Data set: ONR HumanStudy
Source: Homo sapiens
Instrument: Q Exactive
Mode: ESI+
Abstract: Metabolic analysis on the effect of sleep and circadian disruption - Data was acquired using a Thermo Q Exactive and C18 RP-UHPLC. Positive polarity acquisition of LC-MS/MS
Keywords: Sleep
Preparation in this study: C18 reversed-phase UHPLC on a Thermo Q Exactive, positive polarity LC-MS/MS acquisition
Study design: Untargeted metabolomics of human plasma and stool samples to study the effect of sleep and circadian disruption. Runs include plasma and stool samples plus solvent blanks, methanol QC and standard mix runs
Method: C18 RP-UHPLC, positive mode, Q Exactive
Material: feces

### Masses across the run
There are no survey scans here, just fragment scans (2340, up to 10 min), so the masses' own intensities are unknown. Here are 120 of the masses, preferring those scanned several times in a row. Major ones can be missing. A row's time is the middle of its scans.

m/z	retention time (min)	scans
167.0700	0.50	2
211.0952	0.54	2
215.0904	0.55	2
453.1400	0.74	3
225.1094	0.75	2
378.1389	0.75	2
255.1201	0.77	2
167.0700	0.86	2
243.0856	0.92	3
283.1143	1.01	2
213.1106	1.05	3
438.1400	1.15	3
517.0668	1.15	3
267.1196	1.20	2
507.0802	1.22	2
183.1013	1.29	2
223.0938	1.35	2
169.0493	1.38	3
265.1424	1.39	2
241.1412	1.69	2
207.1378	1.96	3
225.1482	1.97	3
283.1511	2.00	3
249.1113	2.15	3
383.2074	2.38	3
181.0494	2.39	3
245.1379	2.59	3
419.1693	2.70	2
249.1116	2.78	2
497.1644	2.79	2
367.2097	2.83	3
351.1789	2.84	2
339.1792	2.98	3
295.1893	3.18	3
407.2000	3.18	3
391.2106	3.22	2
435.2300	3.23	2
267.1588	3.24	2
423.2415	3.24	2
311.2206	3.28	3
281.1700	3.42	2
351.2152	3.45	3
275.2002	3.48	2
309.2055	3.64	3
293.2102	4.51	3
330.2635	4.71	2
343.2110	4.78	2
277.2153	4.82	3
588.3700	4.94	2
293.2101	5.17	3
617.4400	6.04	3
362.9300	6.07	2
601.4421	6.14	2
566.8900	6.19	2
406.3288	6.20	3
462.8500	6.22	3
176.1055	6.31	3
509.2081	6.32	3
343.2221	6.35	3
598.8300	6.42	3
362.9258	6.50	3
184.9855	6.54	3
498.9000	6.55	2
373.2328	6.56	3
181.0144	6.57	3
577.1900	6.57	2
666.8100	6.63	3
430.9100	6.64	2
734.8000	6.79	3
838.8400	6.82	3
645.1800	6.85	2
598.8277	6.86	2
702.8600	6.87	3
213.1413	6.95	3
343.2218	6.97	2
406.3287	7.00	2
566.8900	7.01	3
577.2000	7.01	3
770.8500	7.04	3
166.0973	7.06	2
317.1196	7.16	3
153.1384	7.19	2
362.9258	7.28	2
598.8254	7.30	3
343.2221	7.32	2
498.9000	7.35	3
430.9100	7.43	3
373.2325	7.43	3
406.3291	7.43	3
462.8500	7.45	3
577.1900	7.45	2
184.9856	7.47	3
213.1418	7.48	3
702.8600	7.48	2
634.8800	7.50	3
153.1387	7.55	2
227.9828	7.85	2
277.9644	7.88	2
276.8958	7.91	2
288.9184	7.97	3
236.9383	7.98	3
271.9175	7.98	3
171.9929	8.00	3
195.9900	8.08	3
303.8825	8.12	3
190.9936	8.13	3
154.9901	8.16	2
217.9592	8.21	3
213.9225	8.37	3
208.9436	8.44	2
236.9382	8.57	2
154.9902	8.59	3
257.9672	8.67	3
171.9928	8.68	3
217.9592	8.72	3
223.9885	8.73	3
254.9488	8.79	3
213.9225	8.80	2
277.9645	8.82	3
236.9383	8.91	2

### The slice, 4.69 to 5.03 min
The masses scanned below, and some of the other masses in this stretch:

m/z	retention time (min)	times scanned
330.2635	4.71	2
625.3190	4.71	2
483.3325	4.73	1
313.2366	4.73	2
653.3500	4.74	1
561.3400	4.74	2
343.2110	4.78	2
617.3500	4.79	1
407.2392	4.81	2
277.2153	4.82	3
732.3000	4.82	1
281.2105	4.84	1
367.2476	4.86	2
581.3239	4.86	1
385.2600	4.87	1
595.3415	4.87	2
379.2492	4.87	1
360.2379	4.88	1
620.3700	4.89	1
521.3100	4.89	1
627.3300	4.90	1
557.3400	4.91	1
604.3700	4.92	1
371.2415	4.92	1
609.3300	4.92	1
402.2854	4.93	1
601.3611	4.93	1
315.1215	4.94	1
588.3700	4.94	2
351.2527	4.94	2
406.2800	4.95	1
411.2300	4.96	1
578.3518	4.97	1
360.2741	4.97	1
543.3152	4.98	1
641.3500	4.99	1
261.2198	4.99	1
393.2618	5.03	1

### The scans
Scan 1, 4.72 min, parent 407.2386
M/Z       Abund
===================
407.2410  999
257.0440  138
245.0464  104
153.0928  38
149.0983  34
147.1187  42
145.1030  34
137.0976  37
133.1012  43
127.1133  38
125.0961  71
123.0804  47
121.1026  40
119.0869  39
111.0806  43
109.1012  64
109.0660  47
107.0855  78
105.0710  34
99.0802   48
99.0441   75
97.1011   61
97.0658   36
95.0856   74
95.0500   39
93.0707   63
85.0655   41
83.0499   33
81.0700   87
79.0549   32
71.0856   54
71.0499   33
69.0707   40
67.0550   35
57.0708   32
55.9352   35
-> C21H36NaO6+; most likely C21H36O6 as [M+Na]+. No structure assigned.
Peak assignments: 57.0708 C4H9+; 67.0550 C5H7+; 69.0707 C5H9+; 71.0499 C4H7O+; 71.0856 C5H11+; 79.0549 C6H7+; 81.0700 C6H9+; 83.0499 C5H7O+; 85.0655 C5H9O+; 93.0707 C7H9+; 95.0500 C6H7O+; 95.0856 C7H11+; 97.0658 C6H9O+; 97.1011 C7H13+; 99.0441 C5H7O2+; 99.0802 C6H11O+; 105.0710 C8H9+; 107.0855 C8H11+; 109.0660 C7H9O+; 109.1012 C8H13+; 111.0806 C7H11O+; 133.1012 C10H13+; 407.2410 precursor

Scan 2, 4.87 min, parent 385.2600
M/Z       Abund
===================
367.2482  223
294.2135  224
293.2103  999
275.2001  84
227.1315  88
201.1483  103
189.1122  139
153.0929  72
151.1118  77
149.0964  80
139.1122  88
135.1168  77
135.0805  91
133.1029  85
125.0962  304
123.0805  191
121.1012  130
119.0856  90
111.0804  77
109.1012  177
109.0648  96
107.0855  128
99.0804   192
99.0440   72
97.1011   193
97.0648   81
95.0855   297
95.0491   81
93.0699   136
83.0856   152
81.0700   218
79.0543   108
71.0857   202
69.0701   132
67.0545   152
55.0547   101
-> Appears at about the same time as scan 1, and the two masses fit one molecule, C21H36O6, as [M+Na]+ there and [M+H]+ here. So this ion is probably C21H37O6+.
Peak assignments: 55.0547 C4H7+; 67.0545 C5H7+; 69.0701 C5H9+; 71.0857 C5H11+; 79.0543 C6H7+; 81.0700 C6H9+; 83.0856 C6H11+; 93.0699 C7H9+; 95.0491 C6H7O+; 95.0855 C7H11+; 97.0648 C6H9O+; 97.1011 C7H13+; 99.0440 C5H7O2+; 99.0804 C6H11O+; 107.0855 C8H11+; 109.0648 C7H9O+; 109.1012 C8H13+; 111.0804 C7H11O+; 119.0856 C9H11+; 135.1168 C10H15+; 139.1122 C9H15O+; 151.1118 C10H15O+; 189.1122 C9H17O4+; 201.1483 C11H21O3+; 275.2001 C18H27O2+; 293.2103 C18H29O3+ (loss of C3H8O3); 367.2482 C21H35O5+ (loss of H2O)

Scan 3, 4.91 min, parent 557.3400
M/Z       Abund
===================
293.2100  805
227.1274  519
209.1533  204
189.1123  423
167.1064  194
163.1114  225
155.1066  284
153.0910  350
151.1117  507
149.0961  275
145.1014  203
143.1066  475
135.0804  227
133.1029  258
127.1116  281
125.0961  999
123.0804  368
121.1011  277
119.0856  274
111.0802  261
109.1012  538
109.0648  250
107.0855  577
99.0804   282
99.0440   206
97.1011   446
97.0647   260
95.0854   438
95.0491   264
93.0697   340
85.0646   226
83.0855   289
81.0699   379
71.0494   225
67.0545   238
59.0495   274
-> Best ion formula, uncertain: C31H50NaO7+. This ion alone may not settle the call.
Peak assignments: 59.0495 C3H7O+; 67.0545 C5H7+; 71.0494 C4H7O+; 81.0699 C6H9+; 83.0855 C6H11+; 85.0646 C5H9O+; 93.0697 C7H9+; 95.0491 C6H7O+; 95.0854 C7H11+; 97.0647 C6H9O+; 97.1011 C7H13+; 99.0440 C5H7O2+; 99.0804 C6H11O+; 107.0855 C8H11+; 109.0648 C7H9O+; 109.1012 C8H13+; 111.0802 C7H11O+; 119.0856 C9H11+; 127.1116 C8H15O+; 143.1066 C8H15O2+; 145.1014 C11H13+; 151.1117 C10H15O+; 153.0910 C9H13O2+; 155.1066 C9H15O2+; 163.1114 C11H15O+; 167.1064 C10H15O2+; 189.1123 C9H17O4+; 209.1533 C13H21O2+; 227.1274 C12H19O4+

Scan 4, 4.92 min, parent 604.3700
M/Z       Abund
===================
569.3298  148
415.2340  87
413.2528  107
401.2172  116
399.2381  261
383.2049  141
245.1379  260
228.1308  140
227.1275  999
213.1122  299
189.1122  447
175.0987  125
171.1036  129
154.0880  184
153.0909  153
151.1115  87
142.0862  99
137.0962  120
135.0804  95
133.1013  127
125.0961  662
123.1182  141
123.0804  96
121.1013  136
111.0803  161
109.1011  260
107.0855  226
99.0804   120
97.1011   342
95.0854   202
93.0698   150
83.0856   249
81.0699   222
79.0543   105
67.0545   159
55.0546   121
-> C30H54NO11+; most likely C30H50O11 as [M+NH4]+. No structure assigned.
Peak assignments: 55.0546 C4H7+; 67.0545 C5H7+; 79.0543 C6H7+; 81.0699 C6H9+; 83.0856 C6H11+; 93.0698 C7H9+; 95.0854 C7H11+; 97.1011 C7H13+; 99.0804 C6H11O+; 107.0855 C8H11+; 109.1011 C8H13+; 111.0803 C7H11O+; 123.1182 C9H15+; 133.1013 C10H13+; 137.0962 C9H13O+; 151.1115 C10H15O+; 153.0909 C9H13O2+; 189.1122 C9H17O4+; 213.1122 C11H17O4+; 227.1275 C12H19O4+; 245.1379 C12H21O5+; 383.2049 C20H31O7+; 399.2381 C21H35O7+; 401.2172 C20H33O8+; 413.2528 C22H37O7+; 415.2340 C21H35O8+; 569.3298 C30H49O10+ (loss of H2O + NH3)

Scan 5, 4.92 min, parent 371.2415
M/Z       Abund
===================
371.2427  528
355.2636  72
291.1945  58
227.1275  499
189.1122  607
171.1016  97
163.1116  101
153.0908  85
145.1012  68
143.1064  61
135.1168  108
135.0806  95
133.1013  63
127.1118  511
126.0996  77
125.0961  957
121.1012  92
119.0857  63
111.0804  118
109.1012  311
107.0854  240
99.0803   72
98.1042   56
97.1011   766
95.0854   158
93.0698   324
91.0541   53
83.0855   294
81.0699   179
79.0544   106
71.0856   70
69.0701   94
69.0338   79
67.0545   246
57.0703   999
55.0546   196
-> Best ion formula, uncertain: C20H35O6+.
Peak assignments: 55.0546 C4H7+; 57.0703 C4H9+; 67.0545 C5H7+; 69.0338 C4H5O+; 69.0701 C5H9+; 71.0856 C5H11+; 79.0544 C6H7+; 81.0699 C6H9+; 83.0855 C6H11+; 91.0541 C7H7+; 93.0698 C7H9+; 95.0854 C7H11+; 97.1011 C7H13+; 99.0803 C6H11O+; 107.0854 C8H11+; 109.1012 C8H13+; 111.0804 C7H11O+; 119.0857 C9H11+; 127.1118 C8H15O+; 133.1013 C10H13+; 135.1168 C10H15+; 143.1064 C8H15O2+; 145.1012 C11H13+; 153.0908 C9H13O2+; 163.1116 C11H15O+; 171.1016 C9H15O3+; 189.1122 C9H17O4+; 227.1275 C12H19O4+; 291.1945 C18H27O3+; 371.2427 precursor

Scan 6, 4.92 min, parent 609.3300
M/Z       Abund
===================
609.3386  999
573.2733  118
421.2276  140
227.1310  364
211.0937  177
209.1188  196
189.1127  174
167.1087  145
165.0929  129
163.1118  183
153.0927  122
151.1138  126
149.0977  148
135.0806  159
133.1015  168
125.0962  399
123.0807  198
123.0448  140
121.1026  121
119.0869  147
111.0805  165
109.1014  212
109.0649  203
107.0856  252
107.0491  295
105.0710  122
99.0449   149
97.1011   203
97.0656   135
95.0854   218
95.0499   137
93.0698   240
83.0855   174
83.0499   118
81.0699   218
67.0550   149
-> Appears at about the same time as scan 4, and the two masses fit one molecule, C30H50O11, as [M+NH4]+ there and [M+Na]+ here. From this scan alone: Small ions: 133.1015 C10H13+, 109.1014 C8H13+, 107.0856 C8H11+, 105.0710 C8H9+, 99.0449 C5H7O2+, 97.1011 C7H13+, 97.0656 C6H9O+, 95.0854 C7H11+, 93.0698 C7H9+, 83.0855 C6H11+, 81.0699 C6H9+, 67.0550 C5H7+.

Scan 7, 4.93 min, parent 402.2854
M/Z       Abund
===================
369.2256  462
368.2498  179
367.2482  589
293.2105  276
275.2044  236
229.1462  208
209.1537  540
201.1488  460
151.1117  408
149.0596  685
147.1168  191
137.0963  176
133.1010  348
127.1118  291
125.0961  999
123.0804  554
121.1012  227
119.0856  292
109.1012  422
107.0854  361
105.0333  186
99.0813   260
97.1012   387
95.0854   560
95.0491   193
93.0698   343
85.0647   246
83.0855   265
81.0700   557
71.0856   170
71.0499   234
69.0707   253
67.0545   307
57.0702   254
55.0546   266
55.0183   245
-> C21H40NO6+; most likely C21H36O6 as [M+NH4]+. No structure assigned.
Peak assignments: 55.0183 C3H3O+; 55.0546 C4H7+; 57.0702 C4H9+; 67.0545 C5H7+; 69.0707 C5H9+; 71.0499 C4H7O+; 71.0856 C5H11+; 81.0700 C6H9+; 83.0855 C6H11+; 85.0647 C5H9O+; 93.0698 C7H9+; 95.0491 C6H7O+; 95.0854 C7H11+; 97.1012 C7H13+; 99.0813 C6H11O+; 105.0333 C7H5O+; 107.0854 C8H11+; 109.1012 C8H13+; 119.0856 C9H11+; 127.1118 C8H15O+; 133.1010 C10H13+; 137.0963 C9H13O+; 147.1168 C11H15+; 149.0596 C9H9O2+; 151.1117 C10H15O+; 201.1488 C11H21O3+; 209.1537 C13H21O2+; 293.2105 C18H29O3+; 367.2482 C21H35O5+ (loss of H2O + NH3)

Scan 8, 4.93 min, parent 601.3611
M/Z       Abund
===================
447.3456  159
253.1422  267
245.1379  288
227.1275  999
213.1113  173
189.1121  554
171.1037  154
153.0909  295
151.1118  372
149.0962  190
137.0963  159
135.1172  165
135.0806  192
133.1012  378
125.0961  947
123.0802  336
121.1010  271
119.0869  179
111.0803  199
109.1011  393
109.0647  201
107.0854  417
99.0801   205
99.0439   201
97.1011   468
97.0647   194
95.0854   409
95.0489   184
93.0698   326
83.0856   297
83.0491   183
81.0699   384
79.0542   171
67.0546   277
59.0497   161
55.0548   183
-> Best ion formula, uncertain: C31H53O11+. This ion alone may not settle the call.
Peak assignments: 55.0548 C4H7+; 59.0497 C3H7O+; 67.0546 C5H7+; 79.0542 C6H7+; 81.0699 C6H9+; 83.0491 C5H7O+; 83.0856 C6H11+; 93.0698 C7H9+; 95.0489 C6H7O+; 95.0854 C7H11+; 97.0647 C6H9O+; 97.1011 C7H13+; 99.0439 C5H7O2+; 99.0801 C6H11O+; 107.0854 C8H11+; 109.0647 C7H9O+; 109.1011 C8H13+; 111.0803 C7H11O+; 119.0869 C9H11+; 133.1012 C10H13+; 135.1172 C10H15+; 137.0963 C9H13O+; 151.1118 C10H15O+; 153.0909 C9H13O2+; 189.1121 C9H17O4+; 213.1113 C11H17O4+; 227.1275 C12H19O4+; 245.1379 C12H21O5+; 253.1422 C14H21O4+; 447.3456 C28H47O4+

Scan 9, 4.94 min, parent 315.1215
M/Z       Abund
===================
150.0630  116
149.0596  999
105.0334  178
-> Likely Diethylene glycol dibenzoate, O=C(OCCOCCOC(=O)c1ccccc1)c1ccccc1 (C18H18O5, [M+H]+).
Peak assignments: 105.0334 C7H5O+ benzoyl; 149.0596 C9H9O2+ (piece *CCOC(=O)c1ccccc1)
Possible structures for C18H18O5 [M+H]+ (probability): Diethylene glycol dibenzoate, O=C(OCCOCCOC(=O)c1ccccc1)c1ccccc1 (0.84); other (0.16)

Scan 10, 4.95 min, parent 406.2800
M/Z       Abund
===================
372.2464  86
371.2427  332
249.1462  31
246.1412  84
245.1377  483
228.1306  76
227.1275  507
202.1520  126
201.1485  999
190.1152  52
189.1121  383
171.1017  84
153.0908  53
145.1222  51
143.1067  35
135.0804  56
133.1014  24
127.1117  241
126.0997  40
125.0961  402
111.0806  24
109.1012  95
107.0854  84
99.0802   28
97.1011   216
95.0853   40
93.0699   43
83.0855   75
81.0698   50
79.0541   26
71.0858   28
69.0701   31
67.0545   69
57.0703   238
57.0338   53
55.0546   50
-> Best ion formula, uncertain: C20H40NO7+.
Peak assignments: 55.0546 C4H7+; 57.0338 C3H5O+; 57.0703 C4H9+; 67.0545 C5H7+; 81.0698 C6H9+; 83.0855 C6H11+; 93.0699 C7H9+; 97.1011 C7H13+; 107.0854 C8H11+; 109.1012 C8H13+; 127.1117 C8H15O+; 145.1222 C8H17O2+; 153.0908 C9H13O2+; 171.1017 C9H15O3+; 189.1121 C9H17O4+; 201.1485 C11H21O3+; 245.1377 C12H21O5+; 371.2427 C20H35O6+ (loss of H2O + NH3)

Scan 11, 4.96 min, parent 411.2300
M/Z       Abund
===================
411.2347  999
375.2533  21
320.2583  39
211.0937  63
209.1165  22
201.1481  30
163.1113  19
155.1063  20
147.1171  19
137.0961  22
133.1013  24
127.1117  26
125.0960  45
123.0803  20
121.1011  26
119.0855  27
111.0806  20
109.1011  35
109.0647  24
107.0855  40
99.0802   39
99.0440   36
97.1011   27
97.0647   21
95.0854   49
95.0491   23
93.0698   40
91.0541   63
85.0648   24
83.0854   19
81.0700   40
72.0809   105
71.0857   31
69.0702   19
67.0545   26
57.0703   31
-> Best ion formula, uncertain: C20H36NaO7+.
Peak assignments: 57.0703 C4H9+; 67.0545 C5H7+; 69.0702 C5H9+; 71.0857 C5H11+; 81.0700 C6H9+; 83.0854 C6H11+; 85.0648 C5H9O+; 91.0541 C7H7+; 93.0698 C7H9+; 95.0491 C6H7O+; 95.0854 C7H11+; 97.0647 C6H9O+; 97.1011 C7H13+; 99.0440 C5H7O2+; 99.0802 C6H11O+; 107.0855 C8H11+; 109.0647 C7H9O+; 109.1011 C8H13+; 111.0806 C7H11O+; 119.0855 C9H11+; 127.1117 C8H15O+; 133.1013 C10H13+; 137.0961 C9H13O+; 147.1171 C11H15+; 155.1063 C9H15O2+; 163.1113 C11H15O+; 201.1481 C11H21O3+; 211.0937 C9H16NaO4+; 411.2347 precursor

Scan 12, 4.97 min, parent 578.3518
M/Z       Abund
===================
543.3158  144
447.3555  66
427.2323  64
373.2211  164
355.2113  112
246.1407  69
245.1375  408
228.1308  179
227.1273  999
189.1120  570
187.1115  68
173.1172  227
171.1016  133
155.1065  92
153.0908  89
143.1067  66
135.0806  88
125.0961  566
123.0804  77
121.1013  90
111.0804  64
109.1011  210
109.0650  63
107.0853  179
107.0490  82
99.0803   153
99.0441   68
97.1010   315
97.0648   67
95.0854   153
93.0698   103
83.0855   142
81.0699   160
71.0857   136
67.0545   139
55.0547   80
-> Best ion formula, uncertain: C28H52NO11+.
Peak assignments: 55.0547 C4H7+; 67.0545 C5H7+; 71.0857 C5H11+; 81.0699 C6H9+; 83.0855 C6H11+; 93.0698 C7H9+; 95.0854 C7H11+; 97.0648 C6H9O+; 97.1010 C7H13+; 99.0441 C5H7O2+; 99.0803 C6H11O+; 107.0490 C7H7O+; 107.0853 C8H11+; 109.0650 C7H9O+; 109.1011 C8H13+; 111.0804 C7H11O+; 143.1067 C8H15O2+; 153.0908 C9H13O2+; 155.1065 C9H15O2+; 171.1016 C9H15O3+; 173.1172 C9H17O3+; 187.1115 C13H15O+; 189.1120 C9H17O4+; 227.1273 C12H19O4+; 245.1375 C12H21O5+; 355.2113 C19H31O6+; 373.2211 C19H33O7+; 543.3158 C28H47O10+ (loss of H2O + NH3)

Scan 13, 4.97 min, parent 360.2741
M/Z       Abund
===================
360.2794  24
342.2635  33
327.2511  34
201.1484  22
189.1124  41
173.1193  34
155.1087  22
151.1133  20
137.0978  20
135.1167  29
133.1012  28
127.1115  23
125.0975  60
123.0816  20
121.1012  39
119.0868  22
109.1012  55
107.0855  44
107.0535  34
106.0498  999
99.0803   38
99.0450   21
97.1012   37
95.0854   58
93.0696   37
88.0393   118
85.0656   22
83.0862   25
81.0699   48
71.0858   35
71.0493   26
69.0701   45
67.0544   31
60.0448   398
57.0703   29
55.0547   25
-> C19H38NO5+; most likely C19H37NO5 as [M+H]+. No structure assigned. Class: Carboxylic acids and derivatives.
Peak assignments: 60.0448 C2H6NO+; 69.0701 C5H9+; 81.0699 C6H9+; 88.0393 C3H6NO2+; 95.0854 C7H11+; 106.0498 C3H8NO3+; 107.0855 C8H11+; 109.1012 C8H13+; 189.1124 C9H17O4+
Possible structures for C19H37NO5 [M+H]+ (probability): O=C(CCCCCCCCCCCCCCCO)NC(CO)C(=O)O (in silico) (0.10); 3-hydroxyhexadecanoyl serine, CCCCCCCCCCCCCC(O)CC(=O)NC(CO)C(=O)O (in silico) (0.04); other (0.86)

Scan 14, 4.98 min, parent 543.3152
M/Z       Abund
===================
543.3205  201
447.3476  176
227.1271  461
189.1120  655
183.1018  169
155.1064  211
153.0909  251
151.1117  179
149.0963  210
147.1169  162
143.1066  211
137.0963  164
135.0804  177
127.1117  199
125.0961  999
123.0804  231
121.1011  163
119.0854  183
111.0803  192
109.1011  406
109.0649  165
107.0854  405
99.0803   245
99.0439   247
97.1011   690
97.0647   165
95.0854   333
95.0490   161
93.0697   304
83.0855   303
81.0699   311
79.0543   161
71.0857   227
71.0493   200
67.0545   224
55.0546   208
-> Small ions: 147.1169 C11H15+, 119.0854 C9H11+, 109.1011 C8H13+, 107.0854 C8H11+, 97.1011 C7H13+, 95.0854 C7H11+, 93.0697 C7H9+, 83.0855 C6H11+, 81.0699 C6H9+, 79.0543 C6H7+, 71.0857 C5H11+, 67.0545 C5H7+, 55.0546 C4H7+. Ranked ion formulas (unconfirmed): C28H47O10+, score 0.20.

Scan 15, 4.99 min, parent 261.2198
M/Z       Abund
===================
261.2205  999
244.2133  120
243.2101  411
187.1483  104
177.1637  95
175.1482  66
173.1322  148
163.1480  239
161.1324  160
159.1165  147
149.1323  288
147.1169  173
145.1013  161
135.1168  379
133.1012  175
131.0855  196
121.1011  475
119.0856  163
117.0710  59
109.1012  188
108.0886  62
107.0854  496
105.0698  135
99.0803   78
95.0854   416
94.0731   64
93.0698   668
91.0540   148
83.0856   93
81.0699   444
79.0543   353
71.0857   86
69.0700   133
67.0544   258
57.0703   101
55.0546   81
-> The ion is C18H29O+.
Peak assignments: 55.0546 C4H7+; 57.0703 C4H9+; 67.0544 C5H7+; 69.0700 C5H9+; 71.0857 C5H11+; 79.0543 C6H7+; 81.0699 C6H9+; 83.0856 C6H11+; 91.0540 C7H7+; 93.0698 C7H9+; 95.0854 C7H11+; 99.0803 C6H11O+; 105.0698 C8H9+; 107.0854 C8H11+; 109.1012 C8H13+; 117.0710 C9H9+; 119.0856 C9H11+; 131.0855 C10H11+; 133.1012 C10H13+; 135.1168 C10H15+; 145.1013 C11H13+; 147.1169 C11H15+; 149.1323 C11H17+; 159.1165 C12H15+; 161.1324 C12H17+; 163.1480 C12H19+ (loss of C6H10O); 173.1322 C13H17+ (loss of C5H12O); 175.1482 C13H19+ (loss of C5H10O); 177.1637 C13H21+ (loss of C5H8O); 187.1483 C14H19+ (loss of C4H10O); 243.2101 C18H27+ (loss of H2O); 261.2205 precursor

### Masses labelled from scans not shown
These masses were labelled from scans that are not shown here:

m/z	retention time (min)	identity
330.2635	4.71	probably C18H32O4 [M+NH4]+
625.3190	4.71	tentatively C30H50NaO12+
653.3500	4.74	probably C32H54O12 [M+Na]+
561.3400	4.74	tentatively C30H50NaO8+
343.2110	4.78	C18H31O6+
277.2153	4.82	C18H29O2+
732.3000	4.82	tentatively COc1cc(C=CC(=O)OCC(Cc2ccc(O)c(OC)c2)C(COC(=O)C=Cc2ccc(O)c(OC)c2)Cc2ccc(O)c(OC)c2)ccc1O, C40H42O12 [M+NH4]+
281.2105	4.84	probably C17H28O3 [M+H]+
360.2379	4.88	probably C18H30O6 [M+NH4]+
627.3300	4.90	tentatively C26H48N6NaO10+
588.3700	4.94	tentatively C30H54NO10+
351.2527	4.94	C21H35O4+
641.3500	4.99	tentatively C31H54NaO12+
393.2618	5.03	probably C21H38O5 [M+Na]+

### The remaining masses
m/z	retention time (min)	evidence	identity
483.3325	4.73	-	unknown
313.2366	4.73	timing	probably [M+H]+ of the molecule that gives 330.2635 (C18H32O4)
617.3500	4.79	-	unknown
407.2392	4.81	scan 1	probably C21H36O6 [M+Na]+
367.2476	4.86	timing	probably [M+H-H2O]+ of the molecule that gives 402.2854 (C21H36O6)
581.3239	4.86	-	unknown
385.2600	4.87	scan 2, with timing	probably [M+H]+ of the molecule that gives 402.2854 (C21H36O6)
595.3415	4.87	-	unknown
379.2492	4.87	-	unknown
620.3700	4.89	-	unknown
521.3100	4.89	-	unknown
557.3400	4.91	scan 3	tentatively C31H50NaO7+
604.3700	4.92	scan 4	probably C30H50O11 [M+NH4]+
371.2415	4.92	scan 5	tentatively C20H35O6+
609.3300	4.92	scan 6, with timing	probably [M+Na]+ of the molecule that gives 604.3700 (C30H50O11)
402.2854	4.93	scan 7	probably C21H36O6 [M+NH4]+
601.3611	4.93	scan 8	tentatively C31H53O11+
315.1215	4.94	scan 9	likely Diethylene glycol dibenzoate, C18H18O5 [M+H]+, usually a lab contaminant
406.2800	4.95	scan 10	tentatively C20H40NO7+
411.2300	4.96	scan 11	tentatively C20H36NaO7+
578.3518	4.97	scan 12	tentatively C28H52NO11+
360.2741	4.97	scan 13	probably C19H37NO5 [M+H]+
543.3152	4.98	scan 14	unknown
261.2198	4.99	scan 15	C18H29O+

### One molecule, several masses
- At 4.71 min, 2 masses probably come from one molecule, C18H32O4: 330.2635 [M+NH4]+ and 313.2366 [M+H]+.
- At 4.92 min, 2 masses probably come from one molecule, C30H50O11: 604.3700 [M+NH4]+ and 609.3300 [M+Na]+.
- At 4.93 min, 3 masses probably come from one molecule, C21H36O6: 402.2854 [M+NH4]+, 385.2600 [M+H]+ and 367.2476 [M+H-H2O]+.